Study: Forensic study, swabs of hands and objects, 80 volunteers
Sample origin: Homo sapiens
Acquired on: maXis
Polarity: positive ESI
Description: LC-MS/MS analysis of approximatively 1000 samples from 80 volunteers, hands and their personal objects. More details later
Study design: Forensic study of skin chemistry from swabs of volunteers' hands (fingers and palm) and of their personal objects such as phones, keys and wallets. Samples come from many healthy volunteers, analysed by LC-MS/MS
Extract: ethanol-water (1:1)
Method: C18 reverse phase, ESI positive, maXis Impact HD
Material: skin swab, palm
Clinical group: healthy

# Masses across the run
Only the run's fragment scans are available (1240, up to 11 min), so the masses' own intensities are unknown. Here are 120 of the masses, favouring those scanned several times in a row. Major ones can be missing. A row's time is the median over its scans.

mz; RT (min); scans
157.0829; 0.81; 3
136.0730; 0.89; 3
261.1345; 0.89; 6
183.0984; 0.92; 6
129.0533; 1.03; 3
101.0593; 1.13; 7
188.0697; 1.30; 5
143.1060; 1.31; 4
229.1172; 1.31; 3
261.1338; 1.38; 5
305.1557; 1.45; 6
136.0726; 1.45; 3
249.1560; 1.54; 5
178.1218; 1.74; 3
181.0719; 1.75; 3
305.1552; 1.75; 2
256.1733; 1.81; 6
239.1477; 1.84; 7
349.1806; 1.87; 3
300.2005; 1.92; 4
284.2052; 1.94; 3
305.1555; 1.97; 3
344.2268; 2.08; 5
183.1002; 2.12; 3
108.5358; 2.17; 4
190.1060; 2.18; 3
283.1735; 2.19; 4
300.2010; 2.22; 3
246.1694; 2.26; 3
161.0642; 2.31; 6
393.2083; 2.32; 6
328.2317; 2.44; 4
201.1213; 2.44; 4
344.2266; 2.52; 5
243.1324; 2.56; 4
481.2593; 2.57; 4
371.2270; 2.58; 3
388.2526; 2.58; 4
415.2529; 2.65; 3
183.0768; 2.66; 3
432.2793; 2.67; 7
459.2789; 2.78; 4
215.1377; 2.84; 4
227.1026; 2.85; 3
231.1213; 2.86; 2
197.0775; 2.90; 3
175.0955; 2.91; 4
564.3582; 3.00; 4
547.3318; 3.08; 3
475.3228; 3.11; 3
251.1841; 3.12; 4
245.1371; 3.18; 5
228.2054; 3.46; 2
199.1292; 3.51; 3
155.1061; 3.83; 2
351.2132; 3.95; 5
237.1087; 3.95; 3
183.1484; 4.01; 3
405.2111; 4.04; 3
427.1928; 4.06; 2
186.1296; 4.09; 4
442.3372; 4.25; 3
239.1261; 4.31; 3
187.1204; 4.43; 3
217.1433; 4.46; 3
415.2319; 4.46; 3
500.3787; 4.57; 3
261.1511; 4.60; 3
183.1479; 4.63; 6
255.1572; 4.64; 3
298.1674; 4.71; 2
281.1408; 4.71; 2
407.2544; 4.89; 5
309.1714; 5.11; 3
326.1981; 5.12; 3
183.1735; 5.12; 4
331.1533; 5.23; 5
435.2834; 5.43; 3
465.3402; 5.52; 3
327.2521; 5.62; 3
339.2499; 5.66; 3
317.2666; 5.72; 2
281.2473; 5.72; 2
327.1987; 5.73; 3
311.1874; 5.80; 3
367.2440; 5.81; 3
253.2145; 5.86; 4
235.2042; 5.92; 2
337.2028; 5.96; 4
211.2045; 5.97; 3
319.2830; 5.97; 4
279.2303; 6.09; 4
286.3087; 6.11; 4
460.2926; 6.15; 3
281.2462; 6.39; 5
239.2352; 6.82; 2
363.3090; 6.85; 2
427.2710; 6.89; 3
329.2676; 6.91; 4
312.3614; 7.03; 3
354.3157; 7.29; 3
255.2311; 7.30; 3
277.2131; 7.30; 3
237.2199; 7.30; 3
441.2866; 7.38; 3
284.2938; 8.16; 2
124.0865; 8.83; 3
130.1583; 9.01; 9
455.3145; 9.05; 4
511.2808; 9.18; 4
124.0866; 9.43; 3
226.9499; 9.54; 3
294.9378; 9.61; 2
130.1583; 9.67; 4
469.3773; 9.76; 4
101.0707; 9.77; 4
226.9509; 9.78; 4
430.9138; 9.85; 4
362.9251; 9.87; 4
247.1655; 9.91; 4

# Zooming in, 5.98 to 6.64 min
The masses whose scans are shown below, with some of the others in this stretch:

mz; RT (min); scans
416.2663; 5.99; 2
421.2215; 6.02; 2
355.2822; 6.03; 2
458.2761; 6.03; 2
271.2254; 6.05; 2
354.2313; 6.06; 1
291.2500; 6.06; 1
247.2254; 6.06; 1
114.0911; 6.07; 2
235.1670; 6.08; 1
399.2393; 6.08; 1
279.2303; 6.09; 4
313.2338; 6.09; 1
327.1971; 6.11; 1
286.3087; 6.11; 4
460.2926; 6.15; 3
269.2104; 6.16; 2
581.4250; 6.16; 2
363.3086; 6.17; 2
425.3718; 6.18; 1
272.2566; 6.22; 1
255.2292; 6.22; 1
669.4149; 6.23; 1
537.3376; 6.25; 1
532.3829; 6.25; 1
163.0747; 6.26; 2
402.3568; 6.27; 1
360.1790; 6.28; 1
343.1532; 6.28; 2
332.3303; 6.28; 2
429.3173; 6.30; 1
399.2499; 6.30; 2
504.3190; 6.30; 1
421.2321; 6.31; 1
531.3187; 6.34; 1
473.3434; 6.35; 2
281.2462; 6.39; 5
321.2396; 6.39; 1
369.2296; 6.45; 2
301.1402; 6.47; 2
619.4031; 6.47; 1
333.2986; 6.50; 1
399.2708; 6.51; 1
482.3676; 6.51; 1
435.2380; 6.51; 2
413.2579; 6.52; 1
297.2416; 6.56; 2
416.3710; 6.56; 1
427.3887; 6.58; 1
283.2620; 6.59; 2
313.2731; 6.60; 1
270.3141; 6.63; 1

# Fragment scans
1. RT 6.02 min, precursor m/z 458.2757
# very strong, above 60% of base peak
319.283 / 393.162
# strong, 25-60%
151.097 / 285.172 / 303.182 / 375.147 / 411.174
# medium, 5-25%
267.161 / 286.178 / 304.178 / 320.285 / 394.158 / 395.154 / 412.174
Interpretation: Ion formula probably C20H44NO8S+. A better scan would help confirm this.

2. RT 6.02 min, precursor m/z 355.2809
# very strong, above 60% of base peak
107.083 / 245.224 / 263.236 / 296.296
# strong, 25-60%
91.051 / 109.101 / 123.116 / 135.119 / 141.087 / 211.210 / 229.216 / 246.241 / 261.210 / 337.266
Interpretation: Ion formula probably C21H39O4+. A better scan would help confirm this. Some main peaks are unassigned, so the spectrum may be mixed.

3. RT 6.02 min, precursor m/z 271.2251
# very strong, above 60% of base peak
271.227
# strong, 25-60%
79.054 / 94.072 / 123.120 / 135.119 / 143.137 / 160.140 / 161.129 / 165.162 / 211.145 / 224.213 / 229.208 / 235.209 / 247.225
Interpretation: Ion formula probably C16H31O3+.

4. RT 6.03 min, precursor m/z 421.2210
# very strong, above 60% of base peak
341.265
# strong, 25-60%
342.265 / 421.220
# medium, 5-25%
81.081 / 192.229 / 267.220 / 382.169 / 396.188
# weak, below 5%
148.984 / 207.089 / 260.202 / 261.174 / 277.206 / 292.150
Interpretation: Likely formula C18H38O7S ([M+Na]+, ion C18H38NaO7S+). Class: Organic sulfuric acids and derivatives. A better scan would help confirm this.
Possible structures for C18H38O7S [M+Na]+ (probability):
  2-[2-(2-dodecoxyethoxy)ethoxy]ethyl hydrogen sulfate, CCCCCCCCCCCCOCCOCCOCCOS(=O)(=O)O (0.50)
  something else (0.50)
Annotated peaks:
  341.265: C18H38NaO4+
  421.220: C18H38NaO7S+ precursor

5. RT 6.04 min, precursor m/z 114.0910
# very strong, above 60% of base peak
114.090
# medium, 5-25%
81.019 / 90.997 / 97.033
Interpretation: The ion is C6H12NO+.

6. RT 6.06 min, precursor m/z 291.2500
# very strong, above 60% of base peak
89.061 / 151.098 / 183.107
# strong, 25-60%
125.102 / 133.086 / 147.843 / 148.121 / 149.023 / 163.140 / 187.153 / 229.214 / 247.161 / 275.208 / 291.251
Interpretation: Ion formula probably C16H35O4+. A better scan would help confirm this. Some main peaks are unassigned, so the spectrum may be mixed.

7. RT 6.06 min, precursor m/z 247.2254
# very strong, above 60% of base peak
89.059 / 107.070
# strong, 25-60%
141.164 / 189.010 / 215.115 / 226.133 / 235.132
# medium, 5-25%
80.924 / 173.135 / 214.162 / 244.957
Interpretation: Ion formula probably C14H31O3+.
Possible structures for C14H30O3 [M+H]+ (probability):
  2-[2-(7-methylnonoxy)ethoxy]ethanol, CCC(C)CCCCCCOCCOCCO (0.16)
  2-[2-(8-methylnonoxy)ethoxy]ethanol, CC(C)CCCCCCCOCCOCCO (0.06)
  2-(2-decoxyethoxy)ethanol, CCCCCCCCCCOCCOCCO (0.04)
  something else (0.74)
Annotated peaks:
  107.070: C4H11O3+
  141.164: C10H21+

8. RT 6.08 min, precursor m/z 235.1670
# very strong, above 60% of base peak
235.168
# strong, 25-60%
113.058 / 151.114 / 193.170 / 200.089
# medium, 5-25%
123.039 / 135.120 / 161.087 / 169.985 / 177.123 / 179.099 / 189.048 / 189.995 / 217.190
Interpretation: Ion formula probably C15H23O2+. A better scan would help confirm this. Some main peaks are unassigned, so the spectrum may be mixed.

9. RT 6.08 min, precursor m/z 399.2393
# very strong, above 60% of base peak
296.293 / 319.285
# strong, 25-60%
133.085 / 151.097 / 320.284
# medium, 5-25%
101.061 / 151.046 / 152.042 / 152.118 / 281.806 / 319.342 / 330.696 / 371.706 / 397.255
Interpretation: Elutes with scan 4, and together they fit one molecule, C18H38O7S, as [M+Na]+ there and [M+H]+ here. The ion is then C18H39O7S+.

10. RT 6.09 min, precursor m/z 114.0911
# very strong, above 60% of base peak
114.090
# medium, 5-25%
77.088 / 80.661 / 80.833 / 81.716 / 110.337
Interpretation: The ion is C6H12NO+. A better scan would help confirm this.

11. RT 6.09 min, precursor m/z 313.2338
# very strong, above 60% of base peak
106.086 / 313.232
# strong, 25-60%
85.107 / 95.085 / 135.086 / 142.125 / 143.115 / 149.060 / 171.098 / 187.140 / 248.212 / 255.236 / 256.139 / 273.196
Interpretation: Ion formula probably C16H34NaO4+. Another ion of the same compound would help confirm this. Some main peaks are unassigned, so the spectrum may be mixed.

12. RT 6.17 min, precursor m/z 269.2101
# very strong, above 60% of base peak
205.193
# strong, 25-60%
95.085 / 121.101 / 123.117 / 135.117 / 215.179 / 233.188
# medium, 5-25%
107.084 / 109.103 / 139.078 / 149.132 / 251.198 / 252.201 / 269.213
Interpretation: Ion formula probably C16H29O3+. A better scan would help confirm this.
Possible structures for C16H28O3 [M+H]+ (probability):
  2-decyl-3,3a,4,6a-tetrahydro-2H-furo[2,3-b]furan-5-one, CCCCCCCCCCC1CC2CC(=O)OC2O1 (0.12)
  something else (0.88)
Annotated peaks:
  95.085: C7H11+
  107.084: C8H11+
  121.101: C9H13+
  123.117: C9H15+
  135.117: C10H15+
  149.132: C11H17+
  215.179: C16H23+
  233.188: C16H25O+
  251.198: C16H27O2+
  269.213: C16H29O3+ precursor

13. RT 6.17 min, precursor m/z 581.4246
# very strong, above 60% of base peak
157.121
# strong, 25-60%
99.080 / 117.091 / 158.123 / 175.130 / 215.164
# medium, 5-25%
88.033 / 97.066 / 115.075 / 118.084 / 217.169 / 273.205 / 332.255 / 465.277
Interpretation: Ion formula probably C30H61O10+. Some main peaks are unassigned, so the spectrum may be mixed.

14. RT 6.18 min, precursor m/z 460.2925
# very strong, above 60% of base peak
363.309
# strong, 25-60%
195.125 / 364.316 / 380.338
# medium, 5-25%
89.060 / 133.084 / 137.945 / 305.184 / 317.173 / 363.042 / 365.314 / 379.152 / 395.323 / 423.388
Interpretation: The ion is C20H46NO8S+. Class: Organic sulfuric acids and derivatives. A better scan would help confirm this.
Annotated peaks:
  89.060: C4H9O2+
  195.125: C11H17NO2+•
  363.309: C20H43O5+

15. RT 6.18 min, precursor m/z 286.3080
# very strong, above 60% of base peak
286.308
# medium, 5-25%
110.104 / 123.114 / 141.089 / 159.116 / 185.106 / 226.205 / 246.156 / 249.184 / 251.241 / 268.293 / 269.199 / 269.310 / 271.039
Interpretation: Ion formula probably C18H40NO+. A better scan would help confirm this.

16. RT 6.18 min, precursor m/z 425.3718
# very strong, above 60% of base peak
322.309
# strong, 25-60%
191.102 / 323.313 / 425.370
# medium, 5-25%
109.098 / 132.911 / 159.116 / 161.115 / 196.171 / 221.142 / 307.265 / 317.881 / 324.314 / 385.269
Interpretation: Ion formula probably C25H49N2O3+.

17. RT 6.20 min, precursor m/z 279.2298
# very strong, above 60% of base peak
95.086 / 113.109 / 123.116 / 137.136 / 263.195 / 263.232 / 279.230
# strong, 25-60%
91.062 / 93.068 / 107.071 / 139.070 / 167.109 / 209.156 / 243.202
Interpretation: Small ions: 123.116 C9H15+.

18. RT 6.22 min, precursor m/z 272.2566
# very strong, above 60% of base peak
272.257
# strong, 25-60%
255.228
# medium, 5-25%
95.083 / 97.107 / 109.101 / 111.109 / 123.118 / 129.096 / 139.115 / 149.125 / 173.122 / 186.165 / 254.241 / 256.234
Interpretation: Ion formula probably C16H34NO2+.

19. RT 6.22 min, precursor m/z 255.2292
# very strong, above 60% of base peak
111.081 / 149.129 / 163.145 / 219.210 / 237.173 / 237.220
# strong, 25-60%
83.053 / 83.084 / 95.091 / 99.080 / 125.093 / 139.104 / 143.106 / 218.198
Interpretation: The ion is C16H31O2+. A better scan would help confirm this. Some main peaks are unassigned, so the spectrum may be mixed.

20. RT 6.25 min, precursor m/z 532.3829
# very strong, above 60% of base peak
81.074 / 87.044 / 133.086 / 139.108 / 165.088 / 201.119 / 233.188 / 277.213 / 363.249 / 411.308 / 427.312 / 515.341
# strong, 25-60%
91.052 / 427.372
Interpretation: Ion formula probably C28H54NO8+.

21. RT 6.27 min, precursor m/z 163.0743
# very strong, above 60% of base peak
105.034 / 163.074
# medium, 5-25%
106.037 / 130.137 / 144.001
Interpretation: Likely formula C10H10O2 ([M+H]+, ion C10H11O2+).
Possible structures for C10H10O2 [M+H]+ (probability):
  Benzoylacetone, CC(=O)CC(=O)c1ccccc1 (0.30)
  Allyl benzoate, C=CCOC(=O)c1ccccc1 (0.12)
  1-(7-methoxycyclohepta-1,3,4,6-tetraen-1-yl)ethanone, COC1=CC=C=CC=C1C(C)=O (0.10)
  something else (0.48)
Annotated peaks:
  105.034: C7H5O+
  163.074: C10H11O2+ precursor

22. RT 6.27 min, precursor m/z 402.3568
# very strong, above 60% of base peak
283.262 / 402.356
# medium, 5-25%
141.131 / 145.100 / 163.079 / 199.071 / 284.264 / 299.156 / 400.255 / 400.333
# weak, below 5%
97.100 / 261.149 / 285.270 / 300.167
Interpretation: Ion formula probably C23H48NO4+.
Annotated peaks:
  97.100: C7H13+
  145.100: C11H13+
  283.262: C18H35O2+
  402.356: C23H48NO4+ precursor

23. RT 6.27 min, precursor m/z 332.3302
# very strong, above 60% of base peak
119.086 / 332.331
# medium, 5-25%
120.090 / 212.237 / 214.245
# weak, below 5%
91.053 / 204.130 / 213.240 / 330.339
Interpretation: Likely Benzyl-dimethyl-tetradecylammonium, CCCCCCCCCCCCCC[N+](C)(C)Cc1ccccc1 or a close isomer (C23H42N, [M]+). Class: Benzene and substituted derivatives. A better scan would help confirm this.
Annotated peaks:
  119.086: C9H11+
  212.237: C14H30N+
  332.331: C23H42N+ precursor

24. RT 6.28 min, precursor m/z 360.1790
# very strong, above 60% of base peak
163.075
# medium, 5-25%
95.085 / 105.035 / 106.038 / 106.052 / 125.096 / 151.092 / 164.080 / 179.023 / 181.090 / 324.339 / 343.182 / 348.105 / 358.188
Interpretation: Ion formula probably C20H26NO5+.
Annotated peaks:
  95.085: C7H11+
  125.096: C8H13O+
  163.075: C10H11O2+

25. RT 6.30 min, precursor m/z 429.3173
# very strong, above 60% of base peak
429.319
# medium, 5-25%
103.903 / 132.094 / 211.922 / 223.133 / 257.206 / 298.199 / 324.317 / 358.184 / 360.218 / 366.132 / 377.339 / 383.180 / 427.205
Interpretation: Ion formula probably C22H46NaO6+. Another ion of the same compound would help confirm this. Some main peaks are unassigned, so the spectrum may be mixed.

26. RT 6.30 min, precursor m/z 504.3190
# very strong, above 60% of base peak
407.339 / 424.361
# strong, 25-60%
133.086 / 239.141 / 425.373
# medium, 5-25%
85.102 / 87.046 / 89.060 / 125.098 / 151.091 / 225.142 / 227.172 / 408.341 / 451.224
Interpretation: Ion formula probably C22H50NO9S+. A better scan would help confirm this.

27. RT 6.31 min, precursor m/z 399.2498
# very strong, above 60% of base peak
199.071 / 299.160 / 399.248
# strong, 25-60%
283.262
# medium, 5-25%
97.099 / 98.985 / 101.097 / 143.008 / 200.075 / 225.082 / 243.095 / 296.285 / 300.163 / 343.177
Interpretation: Likely Tri(butoxyethyl)phosphate, CCCCOCCOP(=O)(OCCOCCCC)OCCOCCCC or a close isomer (C18H39O7P, [M+H]+). Class: Organic phosphoric acids and derivatives. A better scan would help confirm this.
Possible structures for C18H39O7P [M+H]+ (probability):
  Tri(butoxyethyl)phosphate, CCCCOCCOP(=O)(OCCOCCCC)OCCOCCCC (0.45)
  tris[1-(2-methylpropoxy)ethyl] phosphate, CC(C)COC(C)OP(=O)(OC(C)OCC(C)C)OC(C)OCC(C)C (0.04)
  something else (0.51)
Annotated peaks:
  98.985: H4O4P+
  199.071: C6H16O5P+
  299.160: C12H28O6P+
  399.248: C18H40O7P+ precursor

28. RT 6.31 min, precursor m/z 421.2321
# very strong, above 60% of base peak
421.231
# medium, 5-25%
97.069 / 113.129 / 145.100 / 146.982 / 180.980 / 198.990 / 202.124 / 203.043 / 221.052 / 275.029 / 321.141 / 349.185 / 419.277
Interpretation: Elutes with scan 27, and the two masses fit one molecule, C18H39O7P, as [M+H]+ there and [M+Na]+ here. Tentatively Tri(butoxyethyl)phosphate, CCCCOCCOP(=O)(OCCOCCCC)OCCOCCCC (C18H39O7P, [M+Na]+).

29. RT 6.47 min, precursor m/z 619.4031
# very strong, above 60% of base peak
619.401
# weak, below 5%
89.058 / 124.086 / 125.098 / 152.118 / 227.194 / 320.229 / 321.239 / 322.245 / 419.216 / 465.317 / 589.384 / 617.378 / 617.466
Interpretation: Ion formula probably C30H60NaO11+. Another ion of the same compound would help confirm this.

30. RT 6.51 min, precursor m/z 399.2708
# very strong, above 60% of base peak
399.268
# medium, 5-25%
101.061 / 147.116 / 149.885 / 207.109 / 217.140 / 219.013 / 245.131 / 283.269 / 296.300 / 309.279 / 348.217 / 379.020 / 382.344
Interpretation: Ion formula probably C20H40NaO6+. Another ion of the same compound would help confirm this.

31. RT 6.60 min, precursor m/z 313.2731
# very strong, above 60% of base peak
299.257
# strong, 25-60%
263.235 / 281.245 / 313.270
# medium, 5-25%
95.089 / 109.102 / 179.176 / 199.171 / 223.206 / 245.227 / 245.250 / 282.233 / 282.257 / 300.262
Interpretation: The ion is C19H37O3+.
Annotated peaks:
  109.102: C8H13+
  223.206: C15H27O+
  245.227: C18H29+
  263.235: C18H31O+
  281.245: C18H33O2+
  299.257: C18H35O3+
  313.270: C19H37O3+ precursor

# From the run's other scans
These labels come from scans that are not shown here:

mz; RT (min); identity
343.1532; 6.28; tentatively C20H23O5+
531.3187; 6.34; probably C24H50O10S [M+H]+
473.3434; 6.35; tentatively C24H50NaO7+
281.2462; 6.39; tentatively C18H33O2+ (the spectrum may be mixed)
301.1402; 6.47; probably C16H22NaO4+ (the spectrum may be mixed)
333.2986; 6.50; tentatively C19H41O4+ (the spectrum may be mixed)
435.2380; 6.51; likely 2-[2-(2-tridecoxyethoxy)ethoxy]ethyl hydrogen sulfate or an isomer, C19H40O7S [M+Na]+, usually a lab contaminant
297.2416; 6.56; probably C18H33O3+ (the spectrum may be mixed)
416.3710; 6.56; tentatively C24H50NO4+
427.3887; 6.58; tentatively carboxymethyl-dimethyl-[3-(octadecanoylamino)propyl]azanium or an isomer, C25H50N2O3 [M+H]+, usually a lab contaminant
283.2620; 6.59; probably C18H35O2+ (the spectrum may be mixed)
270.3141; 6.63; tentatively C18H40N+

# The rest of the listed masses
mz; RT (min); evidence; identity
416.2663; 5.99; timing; probably [M+NH4]+ of the molecule that gives 421.2215 (C18H38O7S)
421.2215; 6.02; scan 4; probably C18H38O7S [M+Na]+
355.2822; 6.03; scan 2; tentatively C21H39O4+ (the spectrum may be mixed)
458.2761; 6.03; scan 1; tentatively C20H44NO8S+
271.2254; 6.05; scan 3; tentatively C16H31O3+
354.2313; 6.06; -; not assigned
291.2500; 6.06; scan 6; tentatively C16H35O4+ (the spectrum may be mixed)
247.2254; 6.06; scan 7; tentatively C14H31O3+
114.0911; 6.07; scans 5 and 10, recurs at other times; probably C6H12NO+ (perhaps background, or a peak's tail)
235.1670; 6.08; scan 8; tentatively C15H23O2+ (the spectrum may be mixed)
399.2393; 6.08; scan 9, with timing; probably [M+H]+ of the molecule that gives 421.2215 (C18H38O7S)
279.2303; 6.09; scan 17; not assigned
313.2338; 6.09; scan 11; tentatively C16H34NaO4+ (the spectrum may be mixed)
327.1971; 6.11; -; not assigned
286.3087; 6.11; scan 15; tentatively C18H40NO+
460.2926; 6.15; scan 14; probably C20H46NO8S+
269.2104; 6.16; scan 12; tentatively C16H29O3+
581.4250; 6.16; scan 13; tentatively C30H61O10+ (the spectrum may be mixed)
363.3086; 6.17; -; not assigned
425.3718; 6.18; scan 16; tentatively C25H49N2O3+
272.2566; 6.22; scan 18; tentatively C16H34NO2+
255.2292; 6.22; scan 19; probably C16H31O2+ (the spectrum may be mixed)
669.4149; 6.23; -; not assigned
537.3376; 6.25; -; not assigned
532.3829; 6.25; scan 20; tentatively C28H54NO8+
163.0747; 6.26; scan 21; probably C10H10O2 [M+H]+
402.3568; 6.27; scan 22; tentatively C23H48NO4+
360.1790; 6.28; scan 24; tentatively C20H26NO5+
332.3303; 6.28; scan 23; likely Benzyl-dimethyl-tetradecylammonium or an isomer, C23H42N [M]+, usually a lab contaminant
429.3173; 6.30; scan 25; tentatively C22H46NaO6+ (the spectrum may be mixed)
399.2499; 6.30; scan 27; likely Tri(butoxyethyl)phosphate or an isomer, C18H39O7P [M+H]+, usually a lab contaminant
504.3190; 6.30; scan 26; tentatively C22H50NO9S+
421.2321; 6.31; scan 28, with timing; probably [M+Na]+ of the molecule that gives 399.2499 (likely Tri(butoxyethyl)phosphate or an isomer), usually a lab contaminant
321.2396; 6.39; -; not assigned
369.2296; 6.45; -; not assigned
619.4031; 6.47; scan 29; tentatively C30H60NaO11+
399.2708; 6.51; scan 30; tentatively C20H40NaO6+
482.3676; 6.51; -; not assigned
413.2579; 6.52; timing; probably [M+H]+ of the molecule that gives 435.2380 (C19H40O7S), usually a lab contaminant
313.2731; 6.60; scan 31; C19H37O3+

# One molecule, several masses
- At 6.02 min, 3 masses probably come from one molecule, C18H38O7S: 421.2215 [M+Na]+, 399.2393 [M+H]+ and 416.2663 [M+NH4]+.
- At 6.30 min, 2 masses probably come from one molecule, likely Tri(butoxyethyl)phosphate or an isomer (C18H39O7P), usually a lab contaminant: 399.2499 [M+H]+ and 421.2321 [M+Na]+.
- At 6.51 min, 2 masses probably come from one molecule, likely 2-[2-(2-tridecoxyethoxy)ethoxy]ethyl hydrogen sulfate or an isomer (C19H40O7S), usually a lab contaminant: 435.2380 [M+Na]+ and 413.2579 [M+H]+.